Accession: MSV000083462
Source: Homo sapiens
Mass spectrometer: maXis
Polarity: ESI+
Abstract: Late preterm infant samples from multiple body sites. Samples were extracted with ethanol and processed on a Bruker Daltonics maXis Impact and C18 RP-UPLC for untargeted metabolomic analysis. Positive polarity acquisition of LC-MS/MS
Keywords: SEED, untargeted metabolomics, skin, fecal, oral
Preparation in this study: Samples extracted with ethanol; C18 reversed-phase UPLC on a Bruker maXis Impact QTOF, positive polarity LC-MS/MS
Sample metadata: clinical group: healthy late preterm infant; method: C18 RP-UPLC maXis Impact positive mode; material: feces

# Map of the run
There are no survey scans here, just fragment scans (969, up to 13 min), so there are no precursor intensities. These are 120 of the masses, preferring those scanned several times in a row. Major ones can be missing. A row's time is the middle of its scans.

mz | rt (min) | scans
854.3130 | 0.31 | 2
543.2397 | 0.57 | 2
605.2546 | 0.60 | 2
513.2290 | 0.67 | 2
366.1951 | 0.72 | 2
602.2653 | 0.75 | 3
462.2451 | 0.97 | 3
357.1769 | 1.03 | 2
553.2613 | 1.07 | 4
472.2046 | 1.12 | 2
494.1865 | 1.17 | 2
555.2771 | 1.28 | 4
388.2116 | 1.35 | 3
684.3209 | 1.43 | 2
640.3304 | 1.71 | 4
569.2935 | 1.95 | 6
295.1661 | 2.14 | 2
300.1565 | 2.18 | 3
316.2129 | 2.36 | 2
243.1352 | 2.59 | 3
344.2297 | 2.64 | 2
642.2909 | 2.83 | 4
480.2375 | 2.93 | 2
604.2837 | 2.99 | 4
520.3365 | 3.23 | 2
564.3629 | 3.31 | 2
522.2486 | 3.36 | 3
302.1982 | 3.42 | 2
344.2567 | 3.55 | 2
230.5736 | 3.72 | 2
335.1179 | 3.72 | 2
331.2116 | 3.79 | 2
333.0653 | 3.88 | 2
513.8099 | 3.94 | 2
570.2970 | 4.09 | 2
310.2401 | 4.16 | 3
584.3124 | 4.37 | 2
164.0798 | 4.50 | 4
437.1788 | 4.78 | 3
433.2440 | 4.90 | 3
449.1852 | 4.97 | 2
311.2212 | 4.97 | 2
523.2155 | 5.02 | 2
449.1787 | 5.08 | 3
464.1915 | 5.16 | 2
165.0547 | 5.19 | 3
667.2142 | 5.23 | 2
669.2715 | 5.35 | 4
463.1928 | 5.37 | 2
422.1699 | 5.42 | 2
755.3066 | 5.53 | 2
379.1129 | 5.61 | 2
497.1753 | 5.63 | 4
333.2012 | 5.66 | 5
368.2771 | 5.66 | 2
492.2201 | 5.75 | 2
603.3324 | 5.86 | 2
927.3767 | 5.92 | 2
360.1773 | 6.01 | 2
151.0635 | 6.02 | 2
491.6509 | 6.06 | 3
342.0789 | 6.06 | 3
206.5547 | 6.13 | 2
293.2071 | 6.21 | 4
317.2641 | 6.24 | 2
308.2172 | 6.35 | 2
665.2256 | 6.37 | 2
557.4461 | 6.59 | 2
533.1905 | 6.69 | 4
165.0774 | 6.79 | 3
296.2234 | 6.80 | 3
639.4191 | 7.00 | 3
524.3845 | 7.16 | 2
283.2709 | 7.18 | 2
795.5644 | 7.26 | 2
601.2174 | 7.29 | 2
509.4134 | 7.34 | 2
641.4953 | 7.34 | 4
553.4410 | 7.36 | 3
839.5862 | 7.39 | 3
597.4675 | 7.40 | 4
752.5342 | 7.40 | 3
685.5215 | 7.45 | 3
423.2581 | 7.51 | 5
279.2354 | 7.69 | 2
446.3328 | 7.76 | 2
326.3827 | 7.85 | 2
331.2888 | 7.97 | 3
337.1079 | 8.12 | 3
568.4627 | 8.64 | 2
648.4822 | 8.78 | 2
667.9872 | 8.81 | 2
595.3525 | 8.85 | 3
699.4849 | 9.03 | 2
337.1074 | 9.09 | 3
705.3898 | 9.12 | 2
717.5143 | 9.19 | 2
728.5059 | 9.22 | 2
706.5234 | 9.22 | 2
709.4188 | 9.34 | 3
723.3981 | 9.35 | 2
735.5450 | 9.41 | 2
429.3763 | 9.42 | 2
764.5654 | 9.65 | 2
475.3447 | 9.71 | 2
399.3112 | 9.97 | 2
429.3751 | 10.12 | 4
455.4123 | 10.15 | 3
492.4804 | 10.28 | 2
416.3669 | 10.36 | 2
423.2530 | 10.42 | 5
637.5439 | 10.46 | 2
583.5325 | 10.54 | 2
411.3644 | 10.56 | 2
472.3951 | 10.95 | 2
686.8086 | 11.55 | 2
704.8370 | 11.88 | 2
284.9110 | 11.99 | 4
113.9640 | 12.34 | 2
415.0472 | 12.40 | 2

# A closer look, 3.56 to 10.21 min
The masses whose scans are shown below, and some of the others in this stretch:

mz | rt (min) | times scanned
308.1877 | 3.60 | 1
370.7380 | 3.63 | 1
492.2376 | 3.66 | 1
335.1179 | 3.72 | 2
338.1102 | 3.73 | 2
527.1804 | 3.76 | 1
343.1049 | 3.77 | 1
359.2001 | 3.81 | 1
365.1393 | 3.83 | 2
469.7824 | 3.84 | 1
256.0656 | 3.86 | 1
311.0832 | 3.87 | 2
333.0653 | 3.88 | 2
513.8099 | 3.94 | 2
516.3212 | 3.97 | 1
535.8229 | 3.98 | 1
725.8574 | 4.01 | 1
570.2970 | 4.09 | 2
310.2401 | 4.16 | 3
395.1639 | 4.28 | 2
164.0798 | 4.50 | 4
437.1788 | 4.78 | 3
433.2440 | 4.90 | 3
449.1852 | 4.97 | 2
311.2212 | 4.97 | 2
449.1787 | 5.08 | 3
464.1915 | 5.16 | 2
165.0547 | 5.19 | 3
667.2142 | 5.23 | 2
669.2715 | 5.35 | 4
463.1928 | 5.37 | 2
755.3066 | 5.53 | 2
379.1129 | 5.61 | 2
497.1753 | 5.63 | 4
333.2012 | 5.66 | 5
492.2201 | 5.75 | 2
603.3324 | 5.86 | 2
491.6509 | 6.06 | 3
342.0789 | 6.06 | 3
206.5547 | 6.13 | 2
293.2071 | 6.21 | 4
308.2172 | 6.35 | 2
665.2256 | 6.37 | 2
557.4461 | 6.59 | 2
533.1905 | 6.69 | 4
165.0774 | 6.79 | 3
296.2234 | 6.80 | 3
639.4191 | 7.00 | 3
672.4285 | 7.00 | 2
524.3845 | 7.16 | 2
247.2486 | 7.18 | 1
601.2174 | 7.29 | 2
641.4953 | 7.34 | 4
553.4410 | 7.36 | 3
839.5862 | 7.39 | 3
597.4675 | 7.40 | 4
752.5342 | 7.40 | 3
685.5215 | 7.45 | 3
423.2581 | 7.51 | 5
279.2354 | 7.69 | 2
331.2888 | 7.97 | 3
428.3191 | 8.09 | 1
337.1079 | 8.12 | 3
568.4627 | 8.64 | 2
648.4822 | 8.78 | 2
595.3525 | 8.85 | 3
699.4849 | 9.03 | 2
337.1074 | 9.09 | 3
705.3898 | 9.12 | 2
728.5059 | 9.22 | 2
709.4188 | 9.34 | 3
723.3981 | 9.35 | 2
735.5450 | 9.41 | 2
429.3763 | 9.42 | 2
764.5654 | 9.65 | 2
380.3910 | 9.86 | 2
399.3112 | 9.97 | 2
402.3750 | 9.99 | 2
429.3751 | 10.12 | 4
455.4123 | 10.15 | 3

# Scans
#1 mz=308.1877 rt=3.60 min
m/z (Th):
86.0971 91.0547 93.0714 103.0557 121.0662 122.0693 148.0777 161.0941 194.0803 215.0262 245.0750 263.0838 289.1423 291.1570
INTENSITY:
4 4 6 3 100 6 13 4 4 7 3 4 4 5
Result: Likely formula C17H25NO4 ([M+H]+, ion C17H26NO4+). This scan alone may not settle the call. (p = 0.72).
Structure candidates for C17H25NO4 [M+H]+, most likely first:
9% O=C(O)CCCCCCCC(=O)NCCc1ccc(O)cc1 (in silico)
3% Tyr-C8:0, CCCCCCCC(=O)NC(Cc1ccc(O)cc1)C(=O)O
88% other
Assigned peaks:
93.0714 C7H9+
121.0662 C8H9O+
148.0777 C9H10NO+

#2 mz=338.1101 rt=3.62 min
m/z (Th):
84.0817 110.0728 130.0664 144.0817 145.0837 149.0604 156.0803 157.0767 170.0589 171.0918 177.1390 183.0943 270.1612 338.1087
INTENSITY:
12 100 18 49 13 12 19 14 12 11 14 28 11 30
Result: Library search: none. No formula scored well. Fragments with one fitting formula: 130.0664 C9H8N+, 84.0817 C5H10N+.

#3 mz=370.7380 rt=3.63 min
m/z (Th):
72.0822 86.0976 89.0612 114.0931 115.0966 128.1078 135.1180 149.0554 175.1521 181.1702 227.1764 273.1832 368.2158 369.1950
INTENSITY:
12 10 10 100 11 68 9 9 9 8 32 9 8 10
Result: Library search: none. No formula scored well. Fragments with one fitting formula: 135.1180 C10H15+, 89.0612 C4H9O2+, 86.0976 C5H12N+, 72.0822 C4H10N+.

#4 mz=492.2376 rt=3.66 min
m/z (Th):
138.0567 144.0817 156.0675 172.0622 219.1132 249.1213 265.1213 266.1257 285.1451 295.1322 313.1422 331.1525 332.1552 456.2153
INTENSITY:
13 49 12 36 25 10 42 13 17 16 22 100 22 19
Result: Likely formula C24H33N3O8 ([M+H]+, ion C24H34N3O8+). (p = 0.77).
Assigned peaks:
138.0567 C7H8NO2+
144.0817 C10H10N+
156.0675 C7H10NO3+
172.0622 C7H10NO4+
219.1132 C12H15N2O2+
265.1213 C13H17N2O4+
285.1451 C13H21N2O5+
313.1422 C14H21N2O6+
331.1525 C14H23N2O7+
456.2153 C24H30N3O6+ (2 H2O lost)

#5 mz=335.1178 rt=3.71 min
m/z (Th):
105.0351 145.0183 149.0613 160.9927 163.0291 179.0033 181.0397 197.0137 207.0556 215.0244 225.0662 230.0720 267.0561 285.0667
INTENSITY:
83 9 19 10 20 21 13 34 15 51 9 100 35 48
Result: Reads as metal adduct ion. (p = 0.66)

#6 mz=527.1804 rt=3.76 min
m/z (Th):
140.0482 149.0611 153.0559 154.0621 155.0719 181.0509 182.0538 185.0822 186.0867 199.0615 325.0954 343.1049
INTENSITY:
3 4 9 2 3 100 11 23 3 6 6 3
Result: Tentatively COc1cc(C(=O)OCC2OC(Oc3cc(OC)c(OC)c(OC)c3)C(O)C(O)C2O)cc(OC)c1O or a related isomer (C24H30O13, [M+H]+). (p = 0.53).
Structure candidates for C24H30O13 [M+H]+, most likely first:
12% COc1cc(C(=O)OCC2OC(Oc3cc(OC)c(OC)c(OC)c3)C(O)C(O)C2O)cc(OC)c1O
4% COc1cc(OC)c(OC2OC(COC(=O)c3cc(OC)c(O)c(OC)c3)C(O)C(O)C2O)c(OC)c1 (in silico)
84% other
Assigned peaks:
149.0611 C9H9O2+
153.0559 C8H9O3+
181.0509 C9H9O4+
185.0822 C9H13O4+
199.0615 C9H11O5+
325.0954 C15H17O8+

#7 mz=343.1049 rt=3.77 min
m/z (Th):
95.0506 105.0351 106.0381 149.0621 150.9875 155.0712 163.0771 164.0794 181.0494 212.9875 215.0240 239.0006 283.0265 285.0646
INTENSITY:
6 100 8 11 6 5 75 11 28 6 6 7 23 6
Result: Tentatively COc1cc(C(=O)OCC2OC(O)C(O)C(O)C2O)cc(OC)c1O or a related isomer (C15H20O10, [M+H-H2O]+). This scan alone may not settle the call. (p = 0.50).
Structure candidates for C15H20O10 [M+H-H2O]+, most likely first:
24% COc1cc(C(=O)OCC2OC(O)C(O)C(O)C2O)cc(OC)c1O
7% Benzoic acid + 1O, 2MeO, O-Hex, COc1cc(C(=O)OC2OC(CO)C(O)C(O)C2O)cc(OC)c1O
4% COc1cc(C(=O)OC2C(O)OC(CO)C(O)C2O)cc(OC)c1O
3% COc1cc(C(=O)OC2C(O)C(O)OC(CO)C2O)cc(OC)c1O (in silico)
62% other
Assigned peaks:
95.0506 C6H7O+
105.0351 C7H5O+
149.0621 C9H9O2+
155.0712 C8H11O3+
163.0771 C10H11O2+
181.0494 C9H9O4+
285.0646 C12H13O8+ (C3H6O lost)

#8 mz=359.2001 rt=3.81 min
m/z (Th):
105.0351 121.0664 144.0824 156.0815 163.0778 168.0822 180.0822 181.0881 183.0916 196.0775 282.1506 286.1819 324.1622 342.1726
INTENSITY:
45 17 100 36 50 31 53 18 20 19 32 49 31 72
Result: Likely formula C20H26N2O4 ([M+H]+, ion C20H27N2O4+). (p = 0.84).
Structure candidates for C20H26N2O4 [M+H]+, most likely first:
15% O=C(O)CCCCCCCC1NC(C(=O)O)Cc2c1[nH]c1ccccc21 (in silico)
85% other
Assigned peaks:
105.0351 C7H5O+
121.0664 C8H9O+
144.0824 C10H10N+
156.0815 C11H10N+
163.0778 C10H11O2+
168.0822 C12H10N+
180.0822 C13H10N+
183.0916 C12H11N2+
196.0775 C13H10NO+
282.1506 C18H20NO2+ (C2H7NO2 lost)
286.1819 C18H24NO2+ (C2H3NO2 lost)
324.1622 C20H22NO3+ (H2O + NH3 lost)
342.1726 C20H24NO4+ (NH3 lost)

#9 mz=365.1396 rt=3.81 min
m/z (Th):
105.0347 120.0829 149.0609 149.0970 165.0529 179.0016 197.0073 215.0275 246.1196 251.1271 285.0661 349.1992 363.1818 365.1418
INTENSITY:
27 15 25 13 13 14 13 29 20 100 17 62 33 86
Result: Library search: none. No formula scored well.

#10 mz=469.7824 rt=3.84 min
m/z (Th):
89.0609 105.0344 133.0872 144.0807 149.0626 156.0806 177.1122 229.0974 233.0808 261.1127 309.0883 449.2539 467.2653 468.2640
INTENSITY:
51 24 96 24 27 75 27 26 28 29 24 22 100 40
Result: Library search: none. No formula scored well. Fragments with one fitting formula: 89.0609 C4H9O2+.

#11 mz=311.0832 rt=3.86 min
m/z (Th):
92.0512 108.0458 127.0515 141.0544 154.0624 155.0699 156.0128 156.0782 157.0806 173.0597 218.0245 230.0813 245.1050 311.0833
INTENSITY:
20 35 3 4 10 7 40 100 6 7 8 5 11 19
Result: Likely Sulfadimethoxine, COc1cc(NS(=O)(=O)c2ccc(N)cc2)nc(OC)n1 (C12H14N4O4S, [M+H]+). (p = 0.79).
Structure candidates for C12H14N4O4S [M+H]+, most likely first:
79% Sulfadimethoxine, COc1cc(NS(=O)(=O)c2ccc(N)cc2)nc(OC)n1
9% sulphamoprine, COc1cc(OC)nc(NS(=O)(=O)c2ccc(N)cc2)n1
5% Sulfadoxine, COc1ncnc(NS(=O)(=O)c2ccc(N)cc2)c1OC
7% other
Assigned peaks:
92.0512 C6H6N+ from *c1ccc(N)cc1
108.0458 C6H6NO+
154.0624 C6H8N3O2+ from *Nc1cc(OC)nc(OC)n1
156.0128 C6H6NO2S+ from *S(=O)(=O)c1ccc(N)cc1
156.0782 C6H10N3O2+ from *Nc1cc(OC)nc(OC)n1
218.0245 C6H8N3O4S+ from *S(=O)(=O)Nc1cc(OC)nc(OC)n1
245.1050 C12H13N4O2+ (H2O2S lost)
311.0833 C12H15N4O4S+ precursor

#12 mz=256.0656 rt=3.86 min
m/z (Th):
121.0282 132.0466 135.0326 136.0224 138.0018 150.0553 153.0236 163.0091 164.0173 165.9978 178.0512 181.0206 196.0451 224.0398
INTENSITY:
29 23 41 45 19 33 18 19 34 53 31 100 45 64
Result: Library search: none. Formula candidates: C11H14NO4S+ 0.84. Top candidate: [M+H]+ of C11H13NO4S. If C11H14NO4S+: peaks explained: 224.0398 C10H10NO3S+, 196.0451 C9H10NO2S+, 178.0512 C9H8NO3+, 165.9978 C7H4NO2S+, 164.0173 C8H6NOS+, 153.0236 C4H9O4S+, 150.0553 C8H8NO2+, 138.0018 C6H4NOS+, 136.0224 C7H6NS+, 132.0466 C8H6NO+, 121.0282 C7H5O2+. Mass differences fit CH4O to 224.0398, C2H4O2 to 196.0451.

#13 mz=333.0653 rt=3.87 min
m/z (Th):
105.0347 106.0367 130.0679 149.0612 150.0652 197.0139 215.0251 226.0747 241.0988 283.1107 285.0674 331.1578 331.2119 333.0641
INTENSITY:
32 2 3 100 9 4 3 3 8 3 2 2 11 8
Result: Comes out with scan 11, and together they fit one molecule, C12H14N4O4S, as [M+H]+ there and [M+Na]+ here. Likely Sulfadimethoxine, COc1cc(NS(=O)(=O)c2ccc(N)cc2)nc(OC)n1 (C12H14N4O4S, [M+Na]+). (p = 0.74). Likely class: Benzene and substituted derivatives. This ion alone may not settle the call.
Assigned peaks:
105.0347 C7H5O+
149.0612 C9H9O2+
241.0988 C12H14N2NaO2+ (N2O2S lost)
333.0641 C12H14N4NaO4S+ precursor

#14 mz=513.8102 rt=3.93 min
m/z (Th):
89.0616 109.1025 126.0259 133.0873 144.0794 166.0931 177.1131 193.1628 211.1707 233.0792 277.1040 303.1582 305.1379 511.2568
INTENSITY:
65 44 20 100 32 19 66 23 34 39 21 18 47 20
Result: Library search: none. No formula scored well. Fragments with one fitting formula: 109.1025 C8H13+, 89.0616 C4H9O2+.

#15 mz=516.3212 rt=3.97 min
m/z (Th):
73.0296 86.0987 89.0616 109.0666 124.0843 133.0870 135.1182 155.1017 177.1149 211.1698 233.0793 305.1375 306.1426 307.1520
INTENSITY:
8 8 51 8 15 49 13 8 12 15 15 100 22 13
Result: Tentative composition C26H46NO9+. This scan alone may not settle the call.

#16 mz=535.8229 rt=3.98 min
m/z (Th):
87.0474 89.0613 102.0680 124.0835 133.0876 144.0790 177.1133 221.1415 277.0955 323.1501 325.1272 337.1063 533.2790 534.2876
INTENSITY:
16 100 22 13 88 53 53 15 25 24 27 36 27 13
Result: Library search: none. No formula scored well. Fragments with one fitting formula: 89.0613 C4H9O2+.

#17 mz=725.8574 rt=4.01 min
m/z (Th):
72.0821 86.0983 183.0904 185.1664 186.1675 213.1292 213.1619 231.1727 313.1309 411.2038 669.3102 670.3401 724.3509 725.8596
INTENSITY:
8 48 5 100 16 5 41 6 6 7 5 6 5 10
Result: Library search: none. No formula scored well. Fragments with one fitting formula: 86.0983 C5H12N+, 72.0821 C4H10N+.

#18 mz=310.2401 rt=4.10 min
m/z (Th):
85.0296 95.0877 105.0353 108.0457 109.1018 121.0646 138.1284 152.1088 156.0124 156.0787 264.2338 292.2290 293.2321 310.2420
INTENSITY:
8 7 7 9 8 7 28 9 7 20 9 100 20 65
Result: Likely formula C18H31NO3 ([M+H]+, ion C18H32NO3+). (p = 0.72).
Assigned peaks:
85.0296 C4H5O2+
95.0877 C7H11+
105.0353 C7H5O+
108.0457 C6H6NO+
109.1018 C8H13+
121.0646 C8H9O+
138.1284 C9H16N+
152.1088 C9H14NO+
264.2338 C17H30NO+ (CH2O2 lost)
292.2290 C18H30NO2+ (H2O lost)
310.2420 C18H32NO3+ precursor

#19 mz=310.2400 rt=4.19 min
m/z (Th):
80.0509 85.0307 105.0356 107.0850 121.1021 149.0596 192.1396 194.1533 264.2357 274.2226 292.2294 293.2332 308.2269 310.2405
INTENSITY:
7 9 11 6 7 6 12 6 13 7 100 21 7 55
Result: Ion formula C18H32NO3+; adduct and structure open. (p = 0.99).
Assigned peaks:
80.0509 C5H6N+
105.0356 C7H5O+
107.0850 C8H11+
121.1021 C9H13+
149.0596 C9H9O2+
192.1396 C12H18NO+
264.2357 C17H30NO+ (CH2O2 lost)
292.2294 C18H30NO2+ (H2O lost)
310.2405 C18H32NO3+ precursor

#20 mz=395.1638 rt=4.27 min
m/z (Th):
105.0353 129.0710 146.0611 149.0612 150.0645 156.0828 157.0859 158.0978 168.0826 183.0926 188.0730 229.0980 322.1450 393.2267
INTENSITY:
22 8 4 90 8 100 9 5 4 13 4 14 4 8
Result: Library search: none. Formula candidates: C22H23N2O5+ 0.14. Fragments with one fitting formula: 156.0828 C11H10N+, 129.0710 C10H9+.

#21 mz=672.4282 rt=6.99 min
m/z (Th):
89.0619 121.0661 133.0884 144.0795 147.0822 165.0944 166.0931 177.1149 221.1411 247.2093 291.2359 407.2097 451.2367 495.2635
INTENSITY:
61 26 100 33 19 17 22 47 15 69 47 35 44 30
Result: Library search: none. No formula scored well. Fragments with one fitting formula: 89.0619 C4H9O2+.

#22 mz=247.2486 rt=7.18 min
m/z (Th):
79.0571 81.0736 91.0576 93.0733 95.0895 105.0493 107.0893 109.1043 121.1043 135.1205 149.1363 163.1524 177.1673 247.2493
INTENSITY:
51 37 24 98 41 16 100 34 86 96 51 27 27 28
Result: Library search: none. No formula scored well.

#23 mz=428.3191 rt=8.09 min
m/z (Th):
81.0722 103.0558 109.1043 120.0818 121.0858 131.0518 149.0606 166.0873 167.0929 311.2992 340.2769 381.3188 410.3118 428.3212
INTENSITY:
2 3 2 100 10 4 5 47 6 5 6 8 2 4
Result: A weak lead: FA 18:2 amide of phenylalanine, C27H41NO3, [M+H]+. (p = 0.66).
Assigned peaks:
120.0818 C8H10N+
149.0606 C9H9O2+
166.0873 C9H12NO2+
428.3212 C27H42NO3+ precursor

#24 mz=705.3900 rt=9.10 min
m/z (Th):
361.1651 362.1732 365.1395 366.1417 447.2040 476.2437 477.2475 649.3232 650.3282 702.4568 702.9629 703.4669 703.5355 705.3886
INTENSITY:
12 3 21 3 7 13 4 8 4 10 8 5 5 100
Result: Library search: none. Formula candidates: C38H57O12+ 0.15. Mass differences fit C4H8 to 649.3232.

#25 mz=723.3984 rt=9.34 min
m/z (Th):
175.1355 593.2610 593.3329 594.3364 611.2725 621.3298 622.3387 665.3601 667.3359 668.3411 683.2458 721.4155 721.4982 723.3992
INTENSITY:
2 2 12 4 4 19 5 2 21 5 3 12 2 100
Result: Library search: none. No formula scored well. Mass differences fit C4H8 to 667.3359.

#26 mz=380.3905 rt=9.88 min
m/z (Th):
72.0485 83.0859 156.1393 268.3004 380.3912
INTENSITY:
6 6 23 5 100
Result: Tentative composition C25H50NO+. (p = 0.61).
Structure candidates for C25H49NO [M+H]+, most likely first:
23% N-[(Z)-octadec-9-enyl]heptanamide, CCCCCCCCC=CCCCCCCCCNC(=O)CCCCCC
4% N-propyldocos-13-enamide, CCCCCCCCC=CCCCCCCCCCCCC(=O)NCCC
3% N-octadecylcyclohexanecarboxamide, CCCCCCCCCCCCCCCCCCNC(=O)C1CCCCC1
70% other
Assigned peaks:
83.0859 C6H11+
156.1393 C9H18NO+
268.3004 C18H38N+
380.3912 C25H50NO+ precursor

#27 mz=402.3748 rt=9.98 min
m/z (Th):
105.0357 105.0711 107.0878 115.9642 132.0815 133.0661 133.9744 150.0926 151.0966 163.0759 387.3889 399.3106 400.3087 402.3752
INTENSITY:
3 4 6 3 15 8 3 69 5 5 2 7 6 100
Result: Likely formula C27H47NO ([M+H]+, ion C27H48NO+). (p = 0.74).
Structure candidates for C27H47NO [M+H]+, most likely first:
18% N-octadecyl-3-phenylpropanamide, CCCCCCCCCCCCCCCCCCNC(=O)CCc1ccccc1
11% CCCCCCCCCCCCCCCCCCNC(=O)c1ccc(CC)cc1 (in silico)
71% other
Assigned peaks:
105.0357 C7H5O+
105.0711 C8H9+
107.0878 C8H11+
132.0815 C9H10N+
133.0661 C9H9O+
150.0926 C9H12NO+
402.3752 C27H48NO+ precursor

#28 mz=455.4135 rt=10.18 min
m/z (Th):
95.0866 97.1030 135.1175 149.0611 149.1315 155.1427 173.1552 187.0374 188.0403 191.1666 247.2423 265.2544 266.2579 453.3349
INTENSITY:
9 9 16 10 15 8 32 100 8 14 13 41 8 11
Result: Likely formula C28H54O4 ([M+H]+, ion C28H55O4+).

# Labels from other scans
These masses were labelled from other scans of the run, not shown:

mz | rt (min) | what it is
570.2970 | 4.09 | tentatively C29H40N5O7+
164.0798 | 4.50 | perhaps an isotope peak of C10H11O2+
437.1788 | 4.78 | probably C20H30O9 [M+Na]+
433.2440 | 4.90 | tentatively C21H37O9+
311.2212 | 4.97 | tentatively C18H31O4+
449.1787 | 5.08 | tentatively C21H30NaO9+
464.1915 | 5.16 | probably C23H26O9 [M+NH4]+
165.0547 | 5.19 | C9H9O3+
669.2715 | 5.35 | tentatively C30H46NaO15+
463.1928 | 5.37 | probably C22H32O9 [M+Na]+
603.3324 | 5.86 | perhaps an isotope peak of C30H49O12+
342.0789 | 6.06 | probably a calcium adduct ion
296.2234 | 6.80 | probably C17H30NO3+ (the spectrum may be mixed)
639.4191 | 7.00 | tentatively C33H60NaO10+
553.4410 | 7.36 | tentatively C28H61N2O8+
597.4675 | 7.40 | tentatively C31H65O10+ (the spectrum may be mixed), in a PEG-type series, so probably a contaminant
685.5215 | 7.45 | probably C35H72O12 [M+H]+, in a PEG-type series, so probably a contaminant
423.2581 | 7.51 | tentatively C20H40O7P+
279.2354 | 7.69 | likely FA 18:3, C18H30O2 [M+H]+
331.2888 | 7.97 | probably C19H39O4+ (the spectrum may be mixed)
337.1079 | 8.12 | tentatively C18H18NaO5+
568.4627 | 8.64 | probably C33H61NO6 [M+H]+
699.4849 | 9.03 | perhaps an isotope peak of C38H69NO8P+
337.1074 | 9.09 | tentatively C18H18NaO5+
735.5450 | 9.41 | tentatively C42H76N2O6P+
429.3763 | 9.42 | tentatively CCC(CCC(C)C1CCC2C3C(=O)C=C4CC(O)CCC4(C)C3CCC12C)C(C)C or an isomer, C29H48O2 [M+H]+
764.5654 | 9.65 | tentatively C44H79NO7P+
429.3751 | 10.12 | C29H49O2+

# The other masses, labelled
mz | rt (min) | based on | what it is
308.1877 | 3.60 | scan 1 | probably C17H25NO4 [M+H]+
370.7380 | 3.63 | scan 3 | unknown
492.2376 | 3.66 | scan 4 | probably C24H33N3O8 [M+H]+
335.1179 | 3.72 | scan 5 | probably a metal adduct ion
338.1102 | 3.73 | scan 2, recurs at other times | unknown (perhaps background, or a peak's tail)
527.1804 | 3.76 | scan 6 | tentatively COc1cc(C(=O)OCC2OC(Oc3cc(OC)c(OC)c(OC)c3)C(O)C(O)C2O)cc(OC)c1O or an isomer, C24H30O13 [M+H]+
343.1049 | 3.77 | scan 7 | tentatively COc1cc(C(=O)OCC2OC(O)C(O)C(O)C2O)cc(OC)c1O or an isomer, C15H20O10 [M+H-H2O]+
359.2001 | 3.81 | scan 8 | probably C20H26N2O4 [M+H]+
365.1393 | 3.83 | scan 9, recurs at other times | unknown (perhaps background, or a peak's tail)
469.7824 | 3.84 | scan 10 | unknown
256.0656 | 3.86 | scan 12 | unknown
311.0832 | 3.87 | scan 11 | likely Sulfadimethoxine, C12H14N4O4S [M+H]+, often an added standard
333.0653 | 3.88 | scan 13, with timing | probably [M+Na]+ of the molecule that gives 311.0832 (likely Sulfadimethoxine), often an added standard
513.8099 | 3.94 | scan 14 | unknown
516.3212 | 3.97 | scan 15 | tentatively C26H46NO9+
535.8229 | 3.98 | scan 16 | unknown
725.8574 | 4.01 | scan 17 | unknown
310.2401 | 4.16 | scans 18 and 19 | probably C18H31NO3 [M+H]+
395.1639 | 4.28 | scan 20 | unknown
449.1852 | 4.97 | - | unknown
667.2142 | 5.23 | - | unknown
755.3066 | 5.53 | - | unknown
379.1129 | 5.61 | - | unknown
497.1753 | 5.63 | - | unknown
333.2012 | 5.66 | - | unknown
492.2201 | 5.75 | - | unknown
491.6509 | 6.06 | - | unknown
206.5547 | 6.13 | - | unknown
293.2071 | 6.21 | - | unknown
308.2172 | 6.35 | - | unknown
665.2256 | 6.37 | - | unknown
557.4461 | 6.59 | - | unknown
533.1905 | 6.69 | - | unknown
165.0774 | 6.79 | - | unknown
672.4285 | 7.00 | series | probably an ethoxylated polymer, in a series 44.026 Da apart in neutral mass
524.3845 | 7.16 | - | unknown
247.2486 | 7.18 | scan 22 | unknown
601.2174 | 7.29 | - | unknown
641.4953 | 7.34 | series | probably an ethoxylated polymer, in a series 44.026 Da apart in neutral mass
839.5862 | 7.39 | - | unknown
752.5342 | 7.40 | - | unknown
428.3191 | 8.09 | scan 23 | tentatively FA 18:2 amide of phenylalanine, C27H41NO3 [M+H]+
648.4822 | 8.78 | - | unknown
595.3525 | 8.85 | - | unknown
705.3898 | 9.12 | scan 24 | unknown
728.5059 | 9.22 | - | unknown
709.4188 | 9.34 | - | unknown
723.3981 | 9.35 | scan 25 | unknown
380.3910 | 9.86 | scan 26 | tentatively C25H50NO+
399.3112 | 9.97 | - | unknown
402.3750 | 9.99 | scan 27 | probably C27H47NO [M+H]+
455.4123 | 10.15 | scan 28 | probably C28H54O4 [M+H]+

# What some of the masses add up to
- At 3.87 min, 2 masses probably come from one molecule, likely Sulfadimethoxine (C12H14N4O4S), often an added standard: 311.0832 [M+H]+ and 333.0653 [M+Na]+.